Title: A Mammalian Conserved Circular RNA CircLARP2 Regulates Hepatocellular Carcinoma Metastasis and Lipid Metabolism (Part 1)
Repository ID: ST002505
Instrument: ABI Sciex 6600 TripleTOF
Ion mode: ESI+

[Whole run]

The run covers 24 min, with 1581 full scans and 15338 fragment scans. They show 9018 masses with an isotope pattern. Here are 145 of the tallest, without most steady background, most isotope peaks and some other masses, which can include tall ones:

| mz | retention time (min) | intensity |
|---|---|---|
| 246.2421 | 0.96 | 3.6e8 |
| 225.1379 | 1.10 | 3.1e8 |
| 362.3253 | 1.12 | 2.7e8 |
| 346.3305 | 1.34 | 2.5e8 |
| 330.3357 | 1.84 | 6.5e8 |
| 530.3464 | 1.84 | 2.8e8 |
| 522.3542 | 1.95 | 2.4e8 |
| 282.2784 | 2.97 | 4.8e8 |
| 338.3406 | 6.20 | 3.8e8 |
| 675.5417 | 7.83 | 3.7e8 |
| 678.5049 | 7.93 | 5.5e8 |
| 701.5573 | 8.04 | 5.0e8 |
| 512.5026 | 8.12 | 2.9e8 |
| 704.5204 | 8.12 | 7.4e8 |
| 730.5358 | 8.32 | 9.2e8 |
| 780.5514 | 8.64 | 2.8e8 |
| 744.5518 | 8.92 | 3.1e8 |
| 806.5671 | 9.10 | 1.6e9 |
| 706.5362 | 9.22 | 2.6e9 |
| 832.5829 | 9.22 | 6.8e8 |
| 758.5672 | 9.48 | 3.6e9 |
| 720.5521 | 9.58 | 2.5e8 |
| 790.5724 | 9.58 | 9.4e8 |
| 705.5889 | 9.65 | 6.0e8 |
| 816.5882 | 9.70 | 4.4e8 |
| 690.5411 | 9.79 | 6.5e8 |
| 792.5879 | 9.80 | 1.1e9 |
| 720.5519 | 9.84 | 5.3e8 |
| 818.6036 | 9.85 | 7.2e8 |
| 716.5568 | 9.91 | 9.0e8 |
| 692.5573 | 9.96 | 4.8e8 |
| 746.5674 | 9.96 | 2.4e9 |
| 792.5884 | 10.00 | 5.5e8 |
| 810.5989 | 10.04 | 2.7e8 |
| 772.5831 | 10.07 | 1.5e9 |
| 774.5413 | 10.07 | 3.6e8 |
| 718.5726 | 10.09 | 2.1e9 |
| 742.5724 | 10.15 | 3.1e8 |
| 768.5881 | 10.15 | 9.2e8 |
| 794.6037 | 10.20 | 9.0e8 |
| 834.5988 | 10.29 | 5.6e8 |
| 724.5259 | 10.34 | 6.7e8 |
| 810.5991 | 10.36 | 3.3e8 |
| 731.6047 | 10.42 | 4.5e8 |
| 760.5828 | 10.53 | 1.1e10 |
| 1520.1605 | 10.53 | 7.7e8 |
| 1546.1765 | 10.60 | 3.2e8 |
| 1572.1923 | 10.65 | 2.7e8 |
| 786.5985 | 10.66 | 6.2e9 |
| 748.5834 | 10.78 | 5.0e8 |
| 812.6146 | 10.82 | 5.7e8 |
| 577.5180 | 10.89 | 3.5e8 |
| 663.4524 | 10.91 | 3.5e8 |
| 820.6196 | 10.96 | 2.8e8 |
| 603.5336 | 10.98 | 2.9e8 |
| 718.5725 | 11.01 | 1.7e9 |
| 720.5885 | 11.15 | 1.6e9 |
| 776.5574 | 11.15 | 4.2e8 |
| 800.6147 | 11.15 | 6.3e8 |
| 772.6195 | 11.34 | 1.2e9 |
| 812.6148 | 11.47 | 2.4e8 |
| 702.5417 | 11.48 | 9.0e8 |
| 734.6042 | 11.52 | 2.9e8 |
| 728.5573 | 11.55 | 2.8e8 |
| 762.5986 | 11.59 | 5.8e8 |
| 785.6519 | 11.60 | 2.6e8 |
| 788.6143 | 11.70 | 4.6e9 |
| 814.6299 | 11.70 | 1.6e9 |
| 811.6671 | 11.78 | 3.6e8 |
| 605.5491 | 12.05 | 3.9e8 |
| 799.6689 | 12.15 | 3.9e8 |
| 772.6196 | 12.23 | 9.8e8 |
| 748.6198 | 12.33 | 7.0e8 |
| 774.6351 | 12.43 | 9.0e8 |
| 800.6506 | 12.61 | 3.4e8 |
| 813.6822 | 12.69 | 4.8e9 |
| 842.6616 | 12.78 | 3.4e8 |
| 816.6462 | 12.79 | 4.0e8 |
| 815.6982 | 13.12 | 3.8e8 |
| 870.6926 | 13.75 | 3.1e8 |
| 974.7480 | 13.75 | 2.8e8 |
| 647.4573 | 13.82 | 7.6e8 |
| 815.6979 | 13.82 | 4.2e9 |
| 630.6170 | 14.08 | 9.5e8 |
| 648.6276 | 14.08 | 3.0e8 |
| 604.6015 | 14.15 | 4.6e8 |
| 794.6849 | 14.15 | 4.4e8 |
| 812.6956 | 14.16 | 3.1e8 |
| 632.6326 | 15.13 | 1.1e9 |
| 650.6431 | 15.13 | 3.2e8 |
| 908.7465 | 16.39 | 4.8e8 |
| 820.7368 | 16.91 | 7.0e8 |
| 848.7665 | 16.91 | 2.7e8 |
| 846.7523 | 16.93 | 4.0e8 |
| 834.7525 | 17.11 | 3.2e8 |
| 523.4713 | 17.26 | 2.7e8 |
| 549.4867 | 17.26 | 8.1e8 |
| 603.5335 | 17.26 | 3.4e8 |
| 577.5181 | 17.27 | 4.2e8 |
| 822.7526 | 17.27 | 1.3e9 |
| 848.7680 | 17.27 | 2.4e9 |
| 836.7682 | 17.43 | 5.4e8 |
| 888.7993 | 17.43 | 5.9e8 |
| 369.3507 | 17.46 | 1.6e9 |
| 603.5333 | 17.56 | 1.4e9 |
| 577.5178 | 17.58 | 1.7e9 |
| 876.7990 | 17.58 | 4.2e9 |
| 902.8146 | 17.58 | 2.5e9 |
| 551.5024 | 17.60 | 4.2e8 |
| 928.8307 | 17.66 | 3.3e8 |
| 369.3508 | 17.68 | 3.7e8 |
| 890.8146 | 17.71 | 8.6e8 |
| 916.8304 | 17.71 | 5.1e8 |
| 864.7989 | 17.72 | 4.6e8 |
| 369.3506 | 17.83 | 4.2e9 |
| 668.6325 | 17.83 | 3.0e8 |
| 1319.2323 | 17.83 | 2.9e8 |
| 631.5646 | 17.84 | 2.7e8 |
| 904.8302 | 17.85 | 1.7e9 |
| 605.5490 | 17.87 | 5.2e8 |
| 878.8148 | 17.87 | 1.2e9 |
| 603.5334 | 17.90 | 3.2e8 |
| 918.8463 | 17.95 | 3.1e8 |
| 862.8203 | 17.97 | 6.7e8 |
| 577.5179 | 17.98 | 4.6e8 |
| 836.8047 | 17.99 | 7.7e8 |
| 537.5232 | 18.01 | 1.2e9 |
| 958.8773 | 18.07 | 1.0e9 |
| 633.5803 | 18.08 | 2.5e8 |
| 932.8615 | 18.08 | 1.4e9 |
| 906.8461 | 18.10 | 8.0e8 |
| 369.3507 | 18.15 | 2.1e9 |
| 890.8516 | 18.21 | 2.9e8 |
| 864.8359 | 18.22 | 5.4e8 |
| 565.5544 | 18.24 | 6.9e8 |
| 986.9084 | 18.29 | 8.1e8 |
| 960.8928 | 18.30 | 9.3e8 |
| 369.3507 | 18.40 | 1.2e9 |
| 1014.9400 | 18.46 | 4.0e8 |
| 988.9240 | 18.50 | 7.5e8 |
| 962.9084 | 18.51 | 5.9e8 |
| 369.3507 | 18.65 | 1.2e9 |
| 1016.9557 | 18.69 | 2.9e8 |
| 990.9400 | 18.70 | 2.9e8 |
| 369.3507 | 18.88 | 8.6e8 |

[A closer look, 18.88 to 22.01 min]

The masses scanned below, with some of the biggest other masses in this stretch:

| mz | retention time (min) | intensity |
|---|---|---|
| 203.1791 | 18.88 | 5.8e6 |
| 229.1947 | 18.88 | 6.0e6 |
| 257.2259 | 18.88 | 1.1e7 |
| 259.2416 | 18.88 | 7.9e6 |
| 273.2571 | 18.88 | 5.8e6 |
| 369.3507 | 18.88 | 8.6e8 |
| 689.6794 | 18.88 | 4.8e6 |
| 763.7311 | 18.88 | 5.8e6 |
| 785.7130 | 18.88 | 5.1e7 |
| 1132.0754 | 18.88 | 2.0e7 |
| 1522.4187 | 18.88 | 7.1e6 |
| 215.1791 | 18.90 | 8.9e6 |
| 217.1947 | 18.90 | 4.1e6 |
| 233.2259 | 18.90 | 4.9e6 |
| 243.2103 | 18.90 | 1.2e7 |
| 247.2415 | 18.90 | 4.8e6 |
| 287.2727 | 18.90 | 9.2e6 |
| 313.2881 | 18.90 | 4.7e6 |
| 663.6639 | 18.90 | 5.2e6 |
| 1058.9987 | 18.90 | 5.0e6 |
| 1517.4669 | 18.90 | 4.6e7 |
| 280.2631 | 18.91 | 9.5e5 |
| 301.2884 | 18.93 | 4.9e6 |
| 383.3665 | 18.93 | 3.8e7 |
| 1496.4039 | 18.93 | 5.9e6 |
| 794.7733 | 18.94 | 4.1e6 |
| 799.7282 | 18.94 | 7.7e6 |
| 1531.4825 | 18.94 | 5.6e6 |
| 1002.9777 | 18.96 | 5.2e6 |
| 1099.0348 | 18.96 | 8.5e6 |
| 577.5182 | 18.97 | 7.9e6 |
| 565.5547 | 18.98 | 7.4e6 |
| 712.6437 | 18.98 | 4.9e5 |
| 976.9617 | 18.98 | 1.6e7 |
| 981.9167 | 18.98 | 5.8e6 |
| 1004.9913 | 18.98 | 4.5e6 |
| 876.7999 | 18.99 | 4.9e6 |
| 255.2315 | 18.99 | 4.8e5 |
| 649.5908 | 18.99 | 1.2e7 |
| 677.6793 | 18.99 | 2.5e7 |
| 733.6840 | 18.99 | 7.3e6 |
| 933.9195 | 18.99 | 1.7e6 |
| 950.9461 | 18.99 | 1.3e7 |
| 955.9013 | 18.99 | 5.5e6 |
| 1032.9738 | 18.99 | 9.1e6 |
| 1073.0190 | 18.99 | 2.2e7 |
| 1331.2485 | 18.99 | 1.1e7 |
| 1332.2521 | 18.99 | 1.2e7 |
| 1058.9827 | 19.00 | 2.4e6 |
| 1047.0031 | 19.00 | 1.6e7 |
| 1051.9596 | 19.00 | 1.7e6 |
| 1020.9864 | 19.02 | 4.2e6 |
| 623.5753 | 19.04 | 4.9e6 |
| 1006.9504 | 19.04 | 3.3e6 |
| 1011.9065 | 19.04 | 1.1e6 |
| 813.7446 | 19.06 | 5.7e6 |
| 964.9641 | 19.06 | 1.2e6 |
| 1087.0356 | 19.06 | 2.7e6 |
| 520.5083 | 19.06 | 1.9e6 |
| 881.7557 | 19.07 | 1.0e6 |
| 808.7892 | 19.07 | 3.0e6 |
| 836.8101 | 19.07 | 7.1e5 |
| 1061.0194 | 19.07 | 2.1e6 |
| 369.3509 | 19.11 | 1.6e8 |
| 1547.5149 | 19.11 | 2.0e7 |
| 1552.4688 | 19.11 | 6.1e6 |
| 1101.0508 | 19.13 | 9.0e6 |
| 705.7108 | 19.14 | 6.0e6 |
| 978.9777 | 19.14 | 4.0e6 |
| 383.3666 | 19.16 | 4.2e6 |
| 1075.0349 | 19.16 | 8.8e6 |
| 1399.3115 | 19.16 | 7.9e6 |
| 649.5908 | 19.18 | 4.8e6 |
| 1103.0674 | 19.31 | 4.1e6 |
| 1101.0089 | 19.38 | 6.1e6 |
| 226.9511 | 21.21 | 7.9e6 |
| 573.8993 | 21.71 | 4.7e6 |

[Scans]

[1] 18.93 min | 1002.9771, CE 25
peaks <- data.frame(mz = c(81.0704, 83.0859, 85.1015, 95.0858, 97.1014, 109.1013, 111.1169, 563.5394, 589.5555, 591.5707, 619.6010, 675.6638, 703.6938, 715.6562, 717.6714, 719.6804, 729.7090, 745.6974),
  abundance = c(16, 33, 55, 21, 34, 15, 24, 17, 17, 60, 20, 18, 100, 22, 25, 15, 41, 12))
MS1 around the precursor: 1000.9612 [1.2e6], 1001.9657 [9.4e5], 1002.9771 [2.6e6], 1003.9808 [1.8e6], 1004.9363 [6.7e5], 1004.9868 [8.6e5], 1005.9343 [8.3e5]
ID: Ion formula probably C65H128NO5+.
Peak formulas, by exact mass:
  m/z 745.6974 C48H91NO4+•
  m/z 675.6638 C45H87O3+
  m/z 619.6010 C41H79O3+
  m/z 591.5707 C39H75O3+
  m/z 589.5555 C39H73O3+
  m/z 563.5394 C37H71O3+
  m/z 111.1169 C8H15+
  m/z 109.1013 C8H13+
  m/z 97.1014 C7H13+
  m/z 95.0858 C7H11+
  m/z 85.1015 C6H13+
  m/z 83.0859 C6H11+
  m/z 81.0704 C6H9+

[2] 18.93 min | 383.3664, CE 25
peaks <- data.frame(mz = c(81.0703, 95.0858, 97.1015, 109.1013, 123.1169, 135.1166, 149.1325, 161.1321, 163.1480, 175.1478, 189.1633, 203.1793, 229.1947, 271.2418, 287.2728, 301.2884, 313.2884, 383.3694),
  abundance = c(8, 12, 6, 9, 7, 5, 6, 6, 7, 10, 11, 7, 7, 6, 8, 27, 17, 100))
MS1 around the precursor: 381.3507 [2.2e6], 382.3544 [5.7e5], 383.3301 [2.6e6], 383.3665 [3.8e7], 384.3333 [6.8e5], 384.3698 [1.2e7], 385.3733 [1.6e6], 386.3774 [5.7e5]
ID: The ion is C28H47+. Class: Steroids and steroid derivatives.
Peak formulas, by exact mass:
  m/z 383.3694 C28H47+ (precursor)
  m/z 313.2884 C23H37+
  m/z 301.2884 C22H37+
  m/z 287.2728 C21H35+
  m/z 271.2418 C20H31+
  m/z 229.1947 C17H25+
  m/z 203.1793 C15H23+
  m/z 189.1633 C14H21+
  m/z 175.1478 C13H19+
  m/z 163.1480 C12H19+
  m/z 161.1321 C12H17+
  m/z 149.1325 C11H17+
  m/z 135.1166 C10H15+
  m/z 123.1169 C9H15+
  m/z 109.1013 C8H13+
  m/z 97.1015 C7H13+
  m/z 95.0858 C7H11+
  m/z 81.0703 C6H9+

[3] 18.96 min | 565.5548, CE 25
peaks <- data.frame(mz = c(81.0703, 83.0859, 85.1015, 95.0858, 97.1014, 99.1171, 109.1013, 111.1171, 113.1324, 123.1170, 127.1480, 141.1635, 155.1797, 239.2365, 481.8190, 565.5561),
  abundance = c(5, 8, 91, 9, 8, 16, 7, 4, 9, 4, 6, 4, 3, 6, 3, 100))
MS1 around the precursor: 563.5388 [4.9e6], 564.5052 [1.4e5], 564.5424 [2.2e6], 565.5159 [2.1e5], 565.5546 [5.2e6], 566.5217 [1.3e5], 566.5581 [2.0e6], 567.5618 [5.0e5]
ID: Level 4: C37H73O3+.
Peak formulas, by exact mass:
  m/z 565.5561 C37H73O3+ (precursor)
  m/z 239.2365 C16H31O+
  m/z 141.1635 C10H21+
  m/z 127.1480 C9H19+
  m/z 123.1170 C9H15+
  m/z 113.1324 C8H17+
  m/z 111.1171 C8H15+
  m/z 109.1013 C8H13+
  m/z 99.1171 C7H15+
  m/z 97.1014 C7H13+
  m/z 95.0858 C7H11+
  m/z 85.1015 C6H13+
  m/z 83.0859 C6H11+
  m/z 81.0703 C6H9+

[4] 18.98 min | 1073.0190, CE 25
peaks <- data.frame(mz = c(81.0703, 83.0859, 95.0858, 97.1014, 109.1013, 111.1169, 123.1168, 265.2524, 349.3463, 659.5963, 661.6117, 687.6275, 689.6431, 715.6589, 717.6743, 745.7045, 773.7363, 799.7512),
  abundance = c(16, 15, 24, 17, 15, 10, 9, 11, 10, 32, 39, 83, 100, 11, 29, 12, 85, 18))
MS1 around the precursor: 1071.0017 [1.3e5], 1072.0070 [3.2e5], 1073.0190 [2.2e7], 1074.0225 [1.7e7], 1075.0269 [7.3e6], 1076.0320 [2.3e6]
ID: Ion formula probably C69H134NO6+.
Peak formulas, by exact mass:
  m/z 773.7363 C51H97O4+
  m/z 717.6743 C47H89O4+
  m/z 715.6589 C47H87O4+
  m/z 689.6431 C45H85O4+
  m/z 687.6275 C45H83O4+
  m/z 661.6117 C43H81O4+
  m/z 659.5963 C43H79O4+
  m/z 349.3463 C24H45O+
  m/z 265.2524 C18H33O+
  m/z 123.1168 C9H15+
  m/z 111.1169 C8H15+
  m/z 109.1013 C8H13+
  m/z 97.1014 C7H13+
  m/z 95.0858 C7H11+
  m/z 83.0859 C6H11+
  m/z 81.0703 C6H9+

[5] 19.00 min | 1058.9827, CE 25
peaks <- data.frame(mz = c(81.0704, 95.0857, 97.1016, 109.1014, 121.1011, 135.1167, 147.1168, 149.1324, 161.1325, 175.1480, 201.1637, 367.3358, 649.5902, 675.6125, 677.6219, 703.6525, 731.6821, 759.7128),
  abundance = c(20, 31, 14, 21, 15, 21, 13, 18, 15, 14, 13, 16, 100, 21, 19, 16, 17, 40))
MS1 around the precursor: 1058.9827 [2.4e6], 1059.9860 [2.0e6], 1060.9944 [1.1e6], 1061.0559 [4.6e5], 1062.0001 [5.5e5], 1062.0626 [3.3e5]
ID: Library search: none. Formula: undetermined. Small ions: 161.1325 C12H17+, 149.1324 C11H17+, 147.1168 C11H15+, 135.1167 C10H15+, 121.1011 C9H13+, 109.1014 C8H13+, 97.1016 C7H13+, 95.0857 C7H11+, 81.0704 C6H9+.

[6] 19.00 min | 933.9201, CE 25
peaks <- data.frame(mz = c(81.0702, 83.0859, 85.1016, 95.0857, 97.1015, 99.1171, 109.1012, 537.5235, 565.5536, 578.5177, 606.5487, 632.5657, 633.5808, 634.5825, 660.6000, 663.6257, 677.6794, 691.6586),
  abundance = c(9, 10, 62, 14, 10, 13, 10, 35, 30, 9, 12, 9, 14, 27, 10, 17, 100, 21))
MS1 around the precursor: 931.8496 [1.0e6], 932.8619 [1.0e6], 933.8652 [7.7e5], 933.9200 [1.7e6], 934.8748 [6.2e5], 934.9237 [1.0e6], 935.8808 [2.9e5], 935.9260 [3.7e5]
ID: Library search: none. Formula: undetermined. Small ions: 109.1012 C8H13+, 99.1171 C7H15+, 97.1015 C7H13+, 95.0857 C7H11+, 85.1016 C6H13+, 83.0859 C6H11+, 81.0702 C6H9+.

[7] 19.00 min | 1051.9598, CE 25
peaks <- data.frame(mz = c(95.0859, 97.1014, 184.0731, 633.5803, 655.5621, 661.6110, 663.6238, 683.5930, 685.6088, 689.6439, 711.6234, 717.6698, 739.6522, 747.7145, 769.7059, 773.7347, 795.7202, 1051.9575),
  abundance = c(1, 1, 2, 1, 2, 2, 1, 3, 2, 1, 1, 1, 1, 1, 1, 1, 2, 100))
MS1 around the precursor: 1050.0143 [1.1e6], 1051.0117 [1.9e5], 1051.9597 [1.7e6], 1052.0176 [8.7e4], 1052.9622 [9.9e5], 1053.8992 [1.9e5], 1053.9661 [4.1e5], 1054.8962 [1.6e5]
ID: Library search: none. Formula: undetermined. Small ions: 97.1014 C7H13+, 95.0859 C7H11+.

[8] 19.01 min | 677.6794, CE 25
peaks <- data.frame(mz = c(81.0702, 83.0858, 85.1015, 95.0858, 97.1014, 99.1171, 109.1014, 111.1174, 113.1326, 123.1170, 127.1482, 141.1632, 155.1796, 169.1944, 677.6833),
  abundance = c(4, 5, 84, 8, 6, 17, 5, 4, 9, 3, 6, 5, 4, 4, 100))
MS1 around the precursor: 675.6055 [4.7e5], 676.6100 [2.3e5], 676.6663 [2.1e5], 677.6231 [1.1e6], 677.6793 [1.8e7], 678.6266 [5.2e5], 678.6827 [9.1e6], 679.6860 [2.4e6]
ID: Level 4: C45H89O3+.
Peak formulas, by exact mass:
  m/z 677.6833 C45H89O3+ (precursor)
  m/z 169.1944 C12H25+
  m/z 155.1796 C11H23+
  m/z 141.1632 C10H21+
  m/z 127.1482 C9H19+
  m/z 123.1170 C9H15+
  m/z 113.1326 C8H17+
  m/z 111.1174 C8H15+
  m/z 109.1014 C8H13+
  m/z 99.1171 C7H15+
  m/z 97.1014 C7H13+
  m/z 95.0858 C7H11+
  m/z 85.1015 C6H13+
  m/z 83.0858 C6H11+
  m/z 81.0702 C6H9+

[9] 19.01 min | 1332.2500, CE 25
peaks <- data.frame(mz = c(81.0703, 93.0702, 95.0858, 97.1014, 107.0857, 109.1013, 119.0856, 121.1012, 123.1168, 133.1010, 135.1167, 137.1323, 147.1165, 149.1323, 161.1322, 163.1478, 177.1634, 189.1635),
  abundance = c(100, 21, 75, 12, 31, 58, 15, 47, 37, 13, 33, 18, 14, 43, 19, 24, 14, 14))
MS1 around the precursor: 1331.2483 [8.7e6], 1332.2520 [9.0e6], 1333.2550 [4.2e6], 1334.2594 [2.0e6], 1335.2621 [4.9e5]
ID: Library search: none. Formula: undetermined. Small ions: 163.1478 C12H19+, 161.1322 C12H17+, 149.1323 C11H17+, 147.1165 C11H15+, 137.1323 C10H17+, 135.1167 C10H15+, 133.1010 C10H13+, 123.1168 C9H15+, 121.1012 C9H13+, 119.0856 C9H11+, 109.1013 C8H13+, 107.0857 C8H11+, 97.1014 C7H13+, 95.0858 C7H11+, 93.0702 C7H9+, 81.0703 C6H9+.

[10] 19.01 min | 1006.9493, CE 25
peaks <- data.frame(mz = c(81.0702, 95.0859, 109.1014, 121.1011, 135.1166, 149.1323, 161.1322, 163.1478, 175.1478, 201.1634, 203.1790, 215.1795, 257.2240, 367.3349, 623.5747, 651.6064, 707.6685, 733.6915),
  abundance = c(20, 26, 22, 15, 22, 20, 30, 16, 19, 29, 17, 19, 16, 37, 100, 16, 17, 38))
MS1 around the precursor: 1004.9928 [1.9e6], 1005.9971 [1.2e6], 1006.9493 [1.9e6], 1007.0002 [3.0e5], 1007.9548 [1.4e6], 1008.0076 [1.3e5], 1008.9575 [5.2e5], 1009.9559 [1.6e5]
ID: Ion C67H124NO4+, likely [M+NH4]+ of C67H120O4; structure open.
Peak formulas, by exact mass:
  m/z 707.6685 C49H87O2+
  m/z 651.6064 C45H79O2+
  m/z 623.5747 C43H75O2+
  m/z 215.1795 C16H23+
  m/z 203.1790 C15H23+
  m/z 201.1634 C15H21+
  m/z 175.1478 C13H19+
  m/z 163.1478 C12H19+
  m/z 161.1322 C12H17+
  m/z 149.1323 C11H17+
  m/z 135.1166 C10H15+
  m/z 121.1011 C9H13+
  m/z 109.1014 C8H13+
  m/z 95.0859 C7H11+
  m/z 81.0702 C6H9+

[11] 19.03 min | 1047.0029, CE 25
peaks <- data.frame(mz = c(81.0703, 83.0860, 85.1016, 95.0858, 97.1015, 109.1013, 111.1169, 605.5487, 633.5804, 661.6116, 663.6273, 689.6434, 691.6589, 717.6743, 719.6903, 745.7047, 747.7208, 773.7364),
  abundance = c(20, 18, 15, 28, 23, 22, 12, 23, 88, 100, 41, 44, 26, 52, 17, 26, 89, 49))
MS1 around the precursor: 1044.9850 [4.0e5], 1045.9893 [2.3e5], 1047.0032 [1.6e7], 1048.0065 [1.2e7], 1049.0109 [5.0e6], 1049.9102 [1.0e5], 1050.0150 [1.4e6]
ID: Ion formula probably C67H132NO6+.
Peak formulas, by exact mass:
  m/z 773.7364 C51H97O4+
  m/z 747.7208 C49H95O4+
  m/z 719.6903 C47H91O4+
  m/z 717.6743 C47H89O4+
  m/z 691.6589 C45H87O4+
  m/z 689.6434 C45H85O4+
  m/z 663.6273 C43H83O4+
  m/z 661.6116 C43H81O4+
  m/z 633.5804 C41H77O4+
  m/z 111.1169 C8H15+
  m/z 109.1013 C8H13+
  m/z 97.1015 C7H13+
  m/z 95.0858 C7H11+
  m/z 85.1016 C6H13+
  m/z 83.0860 C6H11+
  m/z 81.0703 C6H9+

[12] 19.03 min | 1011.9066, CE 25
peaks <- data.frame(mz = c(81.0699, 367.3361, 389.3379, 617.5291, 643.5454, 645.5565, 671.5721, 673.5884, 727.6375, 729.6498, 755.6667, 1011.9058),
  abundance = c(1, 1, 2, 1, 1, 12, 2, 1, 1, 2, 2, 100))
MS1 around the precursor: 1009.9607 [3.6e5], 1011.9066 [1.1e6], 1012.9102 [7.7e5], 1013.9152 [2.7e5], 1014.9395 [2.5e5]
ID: Appears at about the same time as scan 10, and the two masses fit one molecule, C67H120O4, as [M+NH4]+ there and [M+Na]+ here. The ion is then C67H120NaO4+.

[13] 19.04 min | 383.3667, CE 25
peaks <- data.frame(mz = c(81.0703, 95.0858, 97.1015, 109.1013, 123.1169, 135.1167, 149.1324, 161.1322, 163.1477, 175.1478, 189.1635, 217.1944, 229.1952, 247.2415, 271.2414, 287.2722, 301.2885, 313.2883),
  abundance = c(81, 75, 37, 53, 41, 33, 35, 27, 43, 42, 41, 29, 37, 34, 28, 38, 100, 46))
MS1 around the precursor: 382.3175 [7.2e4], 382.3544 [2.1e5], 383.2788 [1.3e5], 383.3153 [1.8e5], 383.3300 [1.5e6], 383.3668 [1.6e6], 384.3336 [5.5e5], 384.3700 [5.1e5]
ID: The ion is C28H47+. Class: Steroids and steroid derivatives.
Peak formulas, by exact mass:
  m/z 313.2883 C23H37+
  m/z 301.2885 C22H37+
  m/z 271.2414 C20H31+
  m/z 247.2415 C18H31+
  m/z 229.1952 C17H25+
  m/z 217.1944 C16H25+
  m/z 189.1635 C14H21+
  m/z 175.1478 C13H19+
  m/z 163.1477 C12H19+
  m/z 161.1322 C12H17+
  m/z 149.1324 C11H17+
  m/z 135.1167 C10H15+
  m/z 123.1169 C9H15+
  m/z 109.1013 C8H13+
  m/z 97.1015 C7H13+
  m/z 95.0858 C7H11+
  m/z 81.0703 C6H9+

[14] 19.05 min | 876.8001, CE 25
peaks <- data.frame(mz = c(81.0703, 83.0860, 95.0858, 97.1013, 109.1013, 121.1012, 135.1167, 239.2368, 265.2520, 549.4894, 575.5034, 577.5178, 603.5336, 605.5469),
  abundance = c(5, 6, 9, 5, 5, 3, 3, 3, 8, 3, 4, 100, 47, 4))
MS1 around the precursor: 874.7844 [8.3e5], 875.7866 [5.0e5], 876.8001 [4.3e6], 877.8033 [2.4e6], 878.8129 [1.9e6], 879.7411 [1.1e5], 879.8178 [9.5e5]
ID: Level 3: TG 52:2 | C55H102O6 | [M+NH4]+.
Peak formulas, by exact mass:
  m/z 603.5336 C39H71O4+
  m/z 577.5178 C37H69O4+
  m/z 265.2520 C18H33O+
  m/z 109.1013 C8H13+
  m/z 97.1013 C7H13+
  m/z 95.0858 C7H11+
  m/z 83.0860 C6H11+
  m/z 81.0703 C6H9+

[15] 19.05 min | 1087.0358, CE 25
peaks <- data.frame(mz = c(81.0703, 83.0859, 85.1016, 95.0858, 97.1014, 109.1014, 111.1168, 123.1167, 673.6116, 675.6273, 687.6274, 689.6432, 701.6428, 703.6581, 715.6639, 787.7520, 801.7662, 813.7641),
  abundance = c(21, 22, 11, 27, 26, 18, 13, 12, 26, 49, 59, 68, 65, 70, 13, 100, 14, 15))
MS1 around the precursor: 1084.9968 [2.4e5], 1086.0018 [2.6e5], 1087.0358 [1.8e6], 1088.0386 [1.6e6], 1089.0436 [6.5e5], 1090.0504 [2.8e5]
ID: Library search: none. Formula: undetermined. Small ions: 123.1167 C9H15+, 111.1168 C8H15+, 109.1014 C8H13+, 97.1014 C7H13+, 95.0858 C7H11+, 85.1016 C6H13+, 83.0859 C6H11+, 81.0703 C6H9+.

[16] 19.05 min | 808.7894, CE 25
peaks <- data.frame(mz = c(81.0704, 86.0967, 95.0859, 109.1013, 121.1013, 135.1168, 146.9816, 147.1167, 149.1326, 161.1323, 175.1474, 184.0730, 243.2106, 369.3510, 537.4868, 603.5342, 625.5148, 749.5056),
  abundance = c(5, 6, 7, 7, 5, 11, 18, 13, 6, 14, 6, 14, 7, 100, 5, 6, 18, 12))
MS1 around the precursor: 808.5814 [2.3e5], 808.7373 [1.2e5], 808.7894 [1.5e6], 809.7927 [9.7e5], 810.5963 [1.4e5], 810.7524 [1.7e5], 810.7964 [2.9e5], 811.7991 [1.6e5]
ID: Tentatively the lipid CE 28:1 (C55H98O2, [M+NH4]+).
Peak formulas, by exact mass:
  m/z 369.3510 C27H45+
  m/z 243.2106 C18H27+
  m/z 175.1474 C13H19+
  m/z 161.1323 C12H17+
  m/z 149.1326 C11H17+
  m/z 147.1167 C11H15+
  m/z 135.1168 C10H15+
  m/z 121.1013 C9H13+
  m/z 109.1013 C8H13+
  m/z 95.0859 C7H11+
  m/z 81.0704 C6H9+

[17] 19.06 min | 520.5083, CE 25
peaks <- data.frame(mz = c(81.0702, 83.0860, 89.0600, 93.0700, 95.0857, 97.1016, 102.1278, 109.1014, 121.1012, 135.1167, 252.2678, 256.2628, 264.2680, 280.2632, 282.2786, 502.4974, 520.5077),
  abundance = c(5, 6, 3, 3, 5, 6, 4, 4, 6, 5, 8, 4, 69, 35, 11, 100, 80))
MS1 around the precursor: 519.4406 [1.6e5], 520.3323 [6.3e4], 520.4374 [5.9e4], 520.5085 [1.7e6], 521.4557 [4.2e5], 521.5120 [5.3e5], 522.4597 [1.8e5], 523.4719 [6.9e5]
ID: The fragments point to ceramide: Cer 18:1;O2/16:0, C34H67NO3, [M+H-H2O]+. Double-bond positions are not determined.
Peak formulas, by exact mass:
  m/z 520.5077 C34H66NO2+ (precursor)
  m/z 502.4974 C34H64NO+
  m/z 282.2786 C18H36NO+
  m/z 280.2632 C18H34NO+
  m/z 264.2680 C18H34N+
  m/z 135.1167 C10H15+
  m/z 121.1012 C9H13+
  m/z 109.1014 C8H13+
  m/z 97.1016 C7H13+
  m/z 95.0857 C7H11+
  m/z 83.0860 C6H11+
  m/z 81.0702 C6H9+

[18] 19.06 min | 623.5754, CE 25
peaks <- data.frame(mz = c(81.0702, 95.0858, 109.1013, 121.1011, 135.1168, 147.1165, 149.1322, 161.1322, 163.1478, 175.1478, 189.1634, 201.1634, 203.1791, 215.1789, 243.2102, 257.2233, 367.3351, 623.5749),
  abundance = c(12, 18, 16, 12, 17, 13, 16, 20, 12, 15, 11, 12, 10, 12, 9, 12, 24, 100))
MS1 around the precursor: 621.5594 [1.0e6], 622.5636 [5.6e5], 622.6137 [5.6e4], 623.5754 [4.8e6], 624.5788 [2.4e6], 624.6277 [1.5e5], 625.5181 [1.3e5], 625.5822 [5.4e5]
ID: Appears at about the same time as scan 10, which has this ion among its fragments, so it may be a piece formed before the scan. Without that clue: Ion formula probably C43H75O2+.
Peak formulas, by exact mass:
  m/z 623.5749 C43H75O2+ (precursor)
  m/z 367.3351 C27H43+
  m/z 243.2102 C18H27+
  m/z 215.1789 C16H23+
  m/z 203.1791 C15H23+
  m/z 201.1634 C15H21+
  m/z 189.1634 C14H21+
  m/z 175.1478 C13H19+
  m/z 163.1478 C12H19+
  m/z 161.1322 C12H17+
  m/z 149.1322 C11H17+
  m/z 147.1165 C11H15+
  m/z 135.1168 C10H15+
  m/z 121.1011 C9H13+
  m/z 109.1013 C8H13+
  m/z 95.0858 C7H11+
  m/z 81.0702 C6H9+

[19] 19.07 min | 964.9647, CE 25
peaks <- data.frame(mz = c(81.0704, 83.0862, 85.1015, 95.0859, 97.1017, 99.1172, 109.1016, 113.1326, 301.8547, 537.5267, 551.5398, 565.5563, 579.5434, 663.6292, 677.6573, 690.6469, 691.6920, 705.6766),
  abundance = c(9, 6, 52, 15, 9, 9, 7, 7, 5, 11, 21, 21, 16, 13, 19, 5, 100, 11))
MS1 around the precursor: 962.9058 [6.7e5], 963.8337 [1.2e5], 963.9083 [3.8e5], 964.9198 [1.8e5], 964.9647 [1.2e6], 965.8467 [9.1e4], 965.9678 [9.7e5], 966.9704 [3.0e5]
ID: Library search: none. Formula: undetermined. Small ions: 113.1326 C8H17+, 109.1016 C8H13+, 99.1172 C7H15+, 97.1017 C7H13+, 95.0859 C7H11+, 85.1015 C6H13+, 81.0704 C6H9+.

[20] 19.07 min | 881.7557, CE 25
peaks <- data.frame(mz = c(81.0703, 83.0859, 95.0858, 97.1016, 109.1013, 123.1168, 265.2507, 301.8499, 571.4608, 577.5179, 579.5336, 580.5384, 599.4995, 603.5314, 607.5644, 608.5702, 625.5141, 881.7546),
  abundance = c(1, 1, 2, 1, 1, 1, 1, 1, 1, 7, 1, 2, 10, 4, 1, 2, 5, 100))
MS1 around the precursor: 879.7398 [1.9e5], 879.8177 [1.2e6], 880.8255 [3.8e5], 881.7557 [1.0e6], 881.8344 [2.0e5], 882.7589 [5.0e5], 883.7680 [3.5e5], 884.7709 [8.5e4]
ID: The ion is C55H102NaO6+.

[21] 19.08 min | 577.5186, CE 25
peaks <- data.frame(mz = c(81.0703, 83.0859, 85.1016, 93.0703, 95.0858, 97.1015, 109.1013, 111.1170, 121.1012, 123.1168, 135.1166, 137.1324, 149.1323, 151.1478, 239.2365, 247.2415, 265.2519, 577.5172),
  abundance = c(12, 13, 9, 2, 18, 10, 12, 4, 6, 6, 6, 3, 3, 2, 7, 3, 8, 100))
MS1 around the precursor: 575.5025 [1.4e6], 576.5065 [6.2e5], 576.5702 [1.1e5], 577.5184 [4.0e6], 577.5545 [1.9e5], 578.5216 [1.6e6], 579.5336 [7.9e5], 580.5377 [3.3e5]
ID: The ion is C37H69O4+. Class: Glycerolipids.
Peak formulas, by exact mass:
  m/z 577.5172 C37H69O4+ (precursor)
  m/z 265.2519 C18H33O+
  m/z 247.2415 C18H31+
  m/z 239.2365 C16H31O+
  m/z 151.1478 C11H19+
  m/z 149.1323 C11H17+
  m/z 137.1324 C10H17+
  m/z 135.1166 C10H15+
  m/z 123.1168 C9H15+
  m/z 121.1012 C9H13+
  m/z 111.1170 C8H15+
  m/z 109.1013 C8H13+
  m/z 97.1015 C7H13+
  m/z 95.0858 C7H11+
  m/z 93.0703 C7H9+
  m/z 85.1016 C6H13+
  m/z 83.0859 C6H11+
  m/z 81.0703 C6H9+

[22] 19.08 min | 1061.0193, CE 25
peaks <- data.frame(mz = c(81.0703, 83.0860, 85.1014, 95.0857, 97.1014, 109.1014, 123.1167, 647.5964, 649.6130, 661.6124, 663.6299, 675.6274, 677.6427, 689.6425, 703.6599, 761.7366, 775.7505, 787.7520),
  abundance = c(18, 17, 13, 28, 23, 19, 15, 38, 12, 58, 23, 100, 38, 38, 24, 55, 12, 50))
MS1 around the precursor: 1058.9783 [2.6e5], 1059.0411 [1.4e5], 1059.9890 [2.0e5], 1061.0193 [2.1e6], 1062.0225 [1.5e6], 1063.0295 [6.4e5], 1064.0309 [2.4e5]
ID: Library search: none. Formula: undetermined. Small ions: 123.1167 C9H15+, 109.1014 C8H13+, 97.1014 C7H13+, 95.0857 C7H11+, 85.1014 C6H13+, 83.0860 C6H11+, 81.0703 C6H9+.

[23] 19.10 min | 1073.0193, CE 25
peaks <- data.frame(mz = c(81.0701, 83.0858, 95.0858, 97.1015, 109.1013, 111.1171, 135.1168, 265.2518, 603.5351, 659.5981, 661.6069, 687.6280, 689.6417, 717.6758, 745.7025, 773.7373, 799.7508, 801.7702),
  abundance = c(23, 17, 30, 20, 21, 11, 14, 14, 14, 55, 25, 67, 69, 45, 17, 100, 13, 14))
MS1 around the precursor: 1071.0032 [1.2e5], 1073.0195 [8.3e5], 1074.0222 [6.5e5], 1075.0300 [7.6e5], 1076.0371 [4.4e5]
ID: The ion is C69H134NO6+.
Peak formulas, by exact mass:
  m/z 801.7702 C53H101O4+
  m/z 773.7373 C51H97O4+
  m/z 717.6758 C47H89O4+
  m/z 687.6280 C45H83O4+
  m/z 659.5981 C43H79O4+
  m/z 603.5351 C39H71O4+
  m/z 135.1168 C10H15+
  m/z 111.1171 C8H15+
  m/z 109.1013 C8H13+
  m/z 97.1015 C7H13+
  m/z 95.0858 C7H11+
  m/z 83.0858 C6H11+
  m/z 81.0701 C6H9+

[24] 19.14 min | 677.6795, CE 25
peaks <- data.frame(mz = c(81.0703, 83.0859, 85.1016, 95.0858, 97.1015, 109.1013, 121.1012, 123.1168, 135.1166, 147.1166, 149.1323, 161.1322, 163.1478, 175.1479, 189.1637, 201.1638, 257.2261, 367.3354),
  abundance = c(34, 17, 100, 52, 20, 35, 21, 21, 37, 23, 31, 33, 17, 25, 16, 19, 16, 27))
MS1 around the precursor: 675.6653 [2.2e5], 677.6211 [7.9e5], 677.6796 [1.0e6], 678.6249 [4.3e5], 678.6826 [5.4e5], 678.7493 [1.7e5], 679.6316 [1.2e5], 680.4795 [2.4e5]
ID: Precursor ion composition C45H89O3+; no structure assigned.
Peak formulas, by exact mass:
  m/z 257.2261 C19H29+
  m/z 201.1638 C15H21+
  m/z 189.1637 C14H21+
  m/z 175.1479 C13H19+
  m/z 163.1478 C12H19+
  m/z 161.1322 C12H17+
  m/z 149.1323 C11H17+
  m/z 147.1166 C11H15+
  m/z 135.1166 C10H15+
  m/z 123.1168 C9H15+
  m/z 121.1012 C9H13+
  m/z 109.1013 C8H13+
  m/z 97.1015 C7H13+
  m/z 95.0858 C7H11+
  m/z 85.1016 C6H13+
  m/z 83.0859 C6H11+
  m/z 81.0703 C6H9+

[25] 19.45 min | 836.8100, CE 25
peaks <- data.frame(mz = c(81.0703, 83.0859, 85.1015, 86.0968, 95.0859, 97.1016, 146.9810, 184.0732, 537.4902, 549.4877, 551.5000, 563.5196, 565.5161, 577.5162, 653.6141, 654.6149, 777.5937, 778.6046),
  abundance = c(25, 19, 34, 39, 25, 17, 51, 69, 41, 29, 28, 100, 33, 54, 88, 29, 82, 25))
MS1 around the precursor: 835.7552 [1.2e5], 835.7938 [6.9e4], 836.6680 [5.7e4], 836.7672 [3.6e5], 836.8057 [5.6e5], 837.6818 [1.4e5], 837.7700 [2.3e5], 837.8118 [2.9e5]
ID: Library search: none. Formula: undetermined. Small ions: 97.1016 C7H13+, 95.0859 C7H11+, 86.0968 C5H12N+, 85.1015 C6H13+, 83.0859 C6H11+, 81.0703 C6H9+.

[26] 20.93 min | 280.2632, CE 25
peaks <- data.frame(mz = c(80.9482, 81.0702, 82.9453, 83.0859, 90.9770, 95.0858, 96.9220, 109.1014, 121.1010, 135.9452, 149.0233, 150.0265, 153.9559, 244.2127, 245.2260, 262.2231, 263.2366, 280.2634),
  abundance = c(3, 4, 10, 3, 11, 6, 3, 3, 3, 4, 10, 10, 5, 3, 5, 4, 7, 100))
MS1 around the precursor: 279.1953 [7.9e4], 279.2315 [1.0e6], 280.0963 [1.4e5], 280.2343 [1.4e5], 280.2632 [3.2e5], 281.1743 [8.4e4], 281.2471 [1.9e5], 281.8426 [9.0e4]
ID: The ion is C18H34NO+. This ion alone may not settle the call. The spectrum may be mixed.

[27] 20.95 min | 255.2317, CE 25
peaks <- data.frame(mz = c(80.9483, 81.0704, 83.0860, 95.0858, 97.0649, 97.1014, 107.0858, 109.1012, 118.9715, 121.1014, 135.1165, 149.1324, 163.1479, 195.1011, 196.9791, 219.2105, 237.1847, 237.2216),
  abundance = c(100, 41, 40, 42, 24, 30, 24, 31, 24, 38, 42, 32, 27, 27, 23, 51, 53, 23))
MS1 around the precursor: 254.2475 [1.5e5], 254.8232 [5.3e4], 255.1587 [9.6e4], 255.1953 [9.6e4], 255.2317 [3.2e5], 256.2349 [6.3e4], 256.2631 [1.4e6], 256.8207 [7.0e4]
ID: The ion is C16H31O2+.
Peak formulas, by exact mass:
  m/z 237.2216 C16H29O+
  m/z 219.2105 C16H27+
  m/z 135.1165 C10H15+
  m/z 121.1014 C9H13+
  m/z 109.1012 C8H13+
  m/z 107.0858 C8H11+
  m/z 97.1014 C7H13+
  m/z 97.0649 C6H9O+
  m/z 95.0858 C7H11+
  m/z 83.0860 C6H11+
  m/z 81.0704 C6H9+

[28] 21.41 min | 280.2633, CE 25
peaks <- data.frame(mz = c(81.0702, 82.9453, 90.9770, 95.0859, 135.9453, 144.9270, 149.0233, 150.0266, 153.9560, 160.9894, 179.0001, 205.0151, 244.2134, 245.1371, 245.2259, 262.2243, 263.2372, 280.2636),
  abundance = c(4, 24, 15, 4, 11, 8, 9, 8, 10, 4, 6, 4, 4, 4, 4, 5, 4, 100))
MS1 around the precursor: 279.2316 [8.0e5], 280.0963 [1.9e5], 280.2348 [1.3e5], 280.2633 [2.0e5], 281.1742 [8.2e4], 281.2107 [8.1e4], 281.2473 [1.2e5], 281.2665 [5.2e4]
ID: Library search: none. Formula: undetermined. Small ions: 95.0859 C7H11+, 81.0702 C6H9+. The spectrum may be mixed.

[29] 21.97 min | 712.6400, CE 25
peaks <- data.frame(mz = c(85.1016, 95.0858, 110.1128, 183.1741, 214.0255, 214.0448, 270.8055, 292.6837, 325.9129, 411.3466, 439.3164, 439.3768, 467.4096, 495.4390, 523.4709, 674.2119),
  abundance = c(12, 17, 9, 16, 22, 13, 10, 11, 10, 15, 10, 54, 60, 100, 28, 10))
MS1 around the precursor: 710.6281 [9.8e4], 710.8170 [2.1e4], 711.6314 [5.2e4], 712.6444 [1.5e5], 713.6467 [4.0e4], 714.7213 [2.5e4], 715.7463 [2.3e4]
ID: The ion is C43H86NO6+.

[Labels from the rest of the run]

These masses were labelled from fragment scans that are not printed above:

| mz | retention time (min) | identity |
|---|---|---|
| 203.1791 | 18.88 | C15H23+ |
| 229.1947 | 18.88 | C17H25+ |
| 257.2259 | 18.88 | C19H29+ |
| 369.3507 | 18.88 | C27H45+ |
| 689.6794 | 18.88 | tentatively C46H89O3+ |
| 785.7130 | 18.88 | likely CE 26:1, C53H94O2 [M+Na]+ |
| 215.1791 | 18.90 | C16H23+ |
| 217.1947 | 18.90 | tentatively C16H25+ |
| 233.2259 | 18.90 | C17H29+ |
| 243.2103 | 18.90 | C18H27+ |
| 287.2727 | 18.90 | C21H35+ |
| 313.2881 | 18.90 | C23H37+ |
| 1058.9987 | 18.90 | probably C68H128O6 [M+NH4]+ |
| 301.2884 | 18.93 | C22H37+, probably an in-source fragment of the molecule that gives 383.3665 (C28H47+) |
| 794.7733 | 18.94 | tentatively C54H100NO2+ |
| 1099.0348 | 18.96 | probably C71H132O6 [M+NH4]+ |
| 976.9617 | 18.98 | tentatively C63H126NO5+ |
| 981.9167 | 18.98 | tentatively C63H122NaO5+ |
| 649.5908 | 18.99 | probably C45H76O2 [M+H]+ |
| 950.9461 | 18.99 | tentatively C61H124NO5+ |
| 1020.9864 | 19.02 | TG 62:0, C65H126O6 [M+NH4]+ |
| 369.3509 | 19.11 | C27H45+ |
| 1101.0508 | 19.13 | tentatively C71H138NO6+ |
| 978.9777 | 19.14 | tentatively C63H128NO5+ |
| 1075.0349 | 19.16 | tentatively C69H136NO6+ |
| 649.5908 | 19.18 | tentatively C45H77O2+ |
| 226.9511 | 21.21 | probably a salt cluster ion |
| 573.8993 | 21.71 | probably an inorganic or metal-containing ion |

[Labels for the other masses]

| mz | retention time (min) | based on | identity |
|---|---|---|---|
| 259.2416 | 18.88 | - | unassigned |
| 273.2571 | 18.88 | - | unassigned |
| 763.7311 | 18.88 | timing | probably [M+H]+ of the molecule that gives 785.7130 (likely CE 26:1) |
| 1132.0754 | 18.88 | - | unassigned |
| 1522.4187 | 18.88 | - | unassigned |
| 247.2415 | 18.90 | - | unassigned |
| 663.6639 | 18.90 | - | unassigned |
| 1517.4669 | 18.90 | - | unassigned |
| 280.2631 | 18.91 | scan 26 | probably C18H34NO+ (the spectrum may be mixed) |
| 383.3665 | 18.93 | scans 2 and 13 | C28H47+ |
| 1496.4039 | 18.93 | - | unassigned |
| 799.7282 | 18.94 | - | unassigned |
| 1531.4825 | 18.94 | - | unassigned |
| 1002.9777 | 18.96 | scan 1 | tentatively C65H128NO5+ |
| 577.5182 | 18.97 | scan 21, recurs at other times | C37H69O4+ (perhaps background, or a peak's tail) |
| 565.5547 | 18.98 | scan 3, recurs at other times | C37H73O3+ (perhaps background, or a peak's tail) |
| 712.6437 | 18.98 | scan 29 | probably C43H86NO6+ |
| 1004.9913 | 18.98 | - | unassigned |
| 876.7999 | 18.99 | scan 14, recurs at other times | TG 52:2, C55H102O6 [M+NH4]+ (perhaps background, or a peak's tail) |
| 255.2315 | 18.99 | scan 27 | C16H31O2+ |
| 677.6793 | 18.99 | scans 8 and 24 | C45H89O3+ |
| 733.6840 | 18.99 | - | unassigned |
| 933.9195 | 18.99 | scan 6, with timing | probably [M+H]+ of the molecule that gives 950.9461 (tentatively C61H120O5) |
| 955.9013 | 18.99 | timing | probably [M+Na]+ of the molecule that gives 950.9461 (tentatively C61H120O5) |
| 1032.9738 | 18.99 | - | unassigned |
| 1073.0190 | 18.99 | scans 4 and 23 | tentatively C69H134NO6+ |
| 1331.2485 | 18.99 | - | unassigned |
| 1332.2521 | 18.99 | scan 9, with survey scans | probably an isotope peak of 1331.2485 |
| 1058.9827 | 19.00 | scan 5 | unassigned |
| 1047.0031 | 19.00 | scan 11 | tentatively C67H132NO6+ |
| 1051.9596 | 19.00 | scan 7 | unassigned |
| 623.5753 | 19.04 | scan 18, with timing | C43H75O2+, probably an in-source fragment of the molecule that gives 1006.9504 (C67H120O4) |
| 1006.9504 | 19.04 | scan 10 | probably C67H120O4 [M+NH4]+ |
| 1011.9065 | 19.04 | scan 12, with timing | probably [M+Na]+ of the molecule that gives 1006.9504 (C67H120O4) |
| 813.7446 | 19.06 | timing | probably [M+Na]+ of the molecule that gives 808.7892 (tentatively CE 28:1) |
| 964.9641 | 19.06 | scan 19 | unassigned |
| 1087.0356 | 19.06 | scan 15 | unassigned |
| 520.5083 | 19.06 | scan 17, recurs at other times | Cer 18:1;O2/16:0, C34H67NO3 [M+H-H2O]+ (perhaps background, or a peak's tail) |
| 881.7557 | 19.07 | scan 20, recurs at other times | probably C55H102NaO6+ (perhaps background, or a peak's tail) |
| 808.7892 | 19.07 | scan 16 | tentatively CE 28:1, C55H98O2 [M+NH4]+ |
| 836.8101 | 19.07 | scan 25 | unassigned |
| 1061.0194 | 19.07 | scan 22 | unassigned |
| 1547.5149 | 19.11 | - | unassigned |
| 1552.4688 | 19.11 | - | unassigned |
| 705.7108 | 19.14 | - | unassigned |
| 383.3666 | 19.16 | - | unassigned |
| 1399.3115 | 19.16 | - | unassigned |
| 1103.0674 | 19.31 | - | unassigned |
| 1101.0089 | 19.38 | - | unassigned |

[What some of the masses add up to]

- At 18.88 min, 2 masses probably come from one molecule, likely CE 26:1 (C53H94O2): 785.7130 [M+Na]+ and 763.7311 [M+H]+.
- At 18.99 min, 3 masses probably come from one molecule, C61H120O5: 950.9461 [M+NH4]+, 933.9195 [M+H]+ and 955.9013 [M+Na]+.
- At 19.04 min, 3 masses probably come from one molecule, C67H120O4: 1006.9504 [M+NH4]+, 1011.9065 [M+Na]+ and 623.5753 fragment.
- At 19.07 min, 2 masses probably come from one molecule, tentatively CE 28:1 (C55H98O2): 808.7892 [M+NH4]+ and 813.7446 [M+Na]+.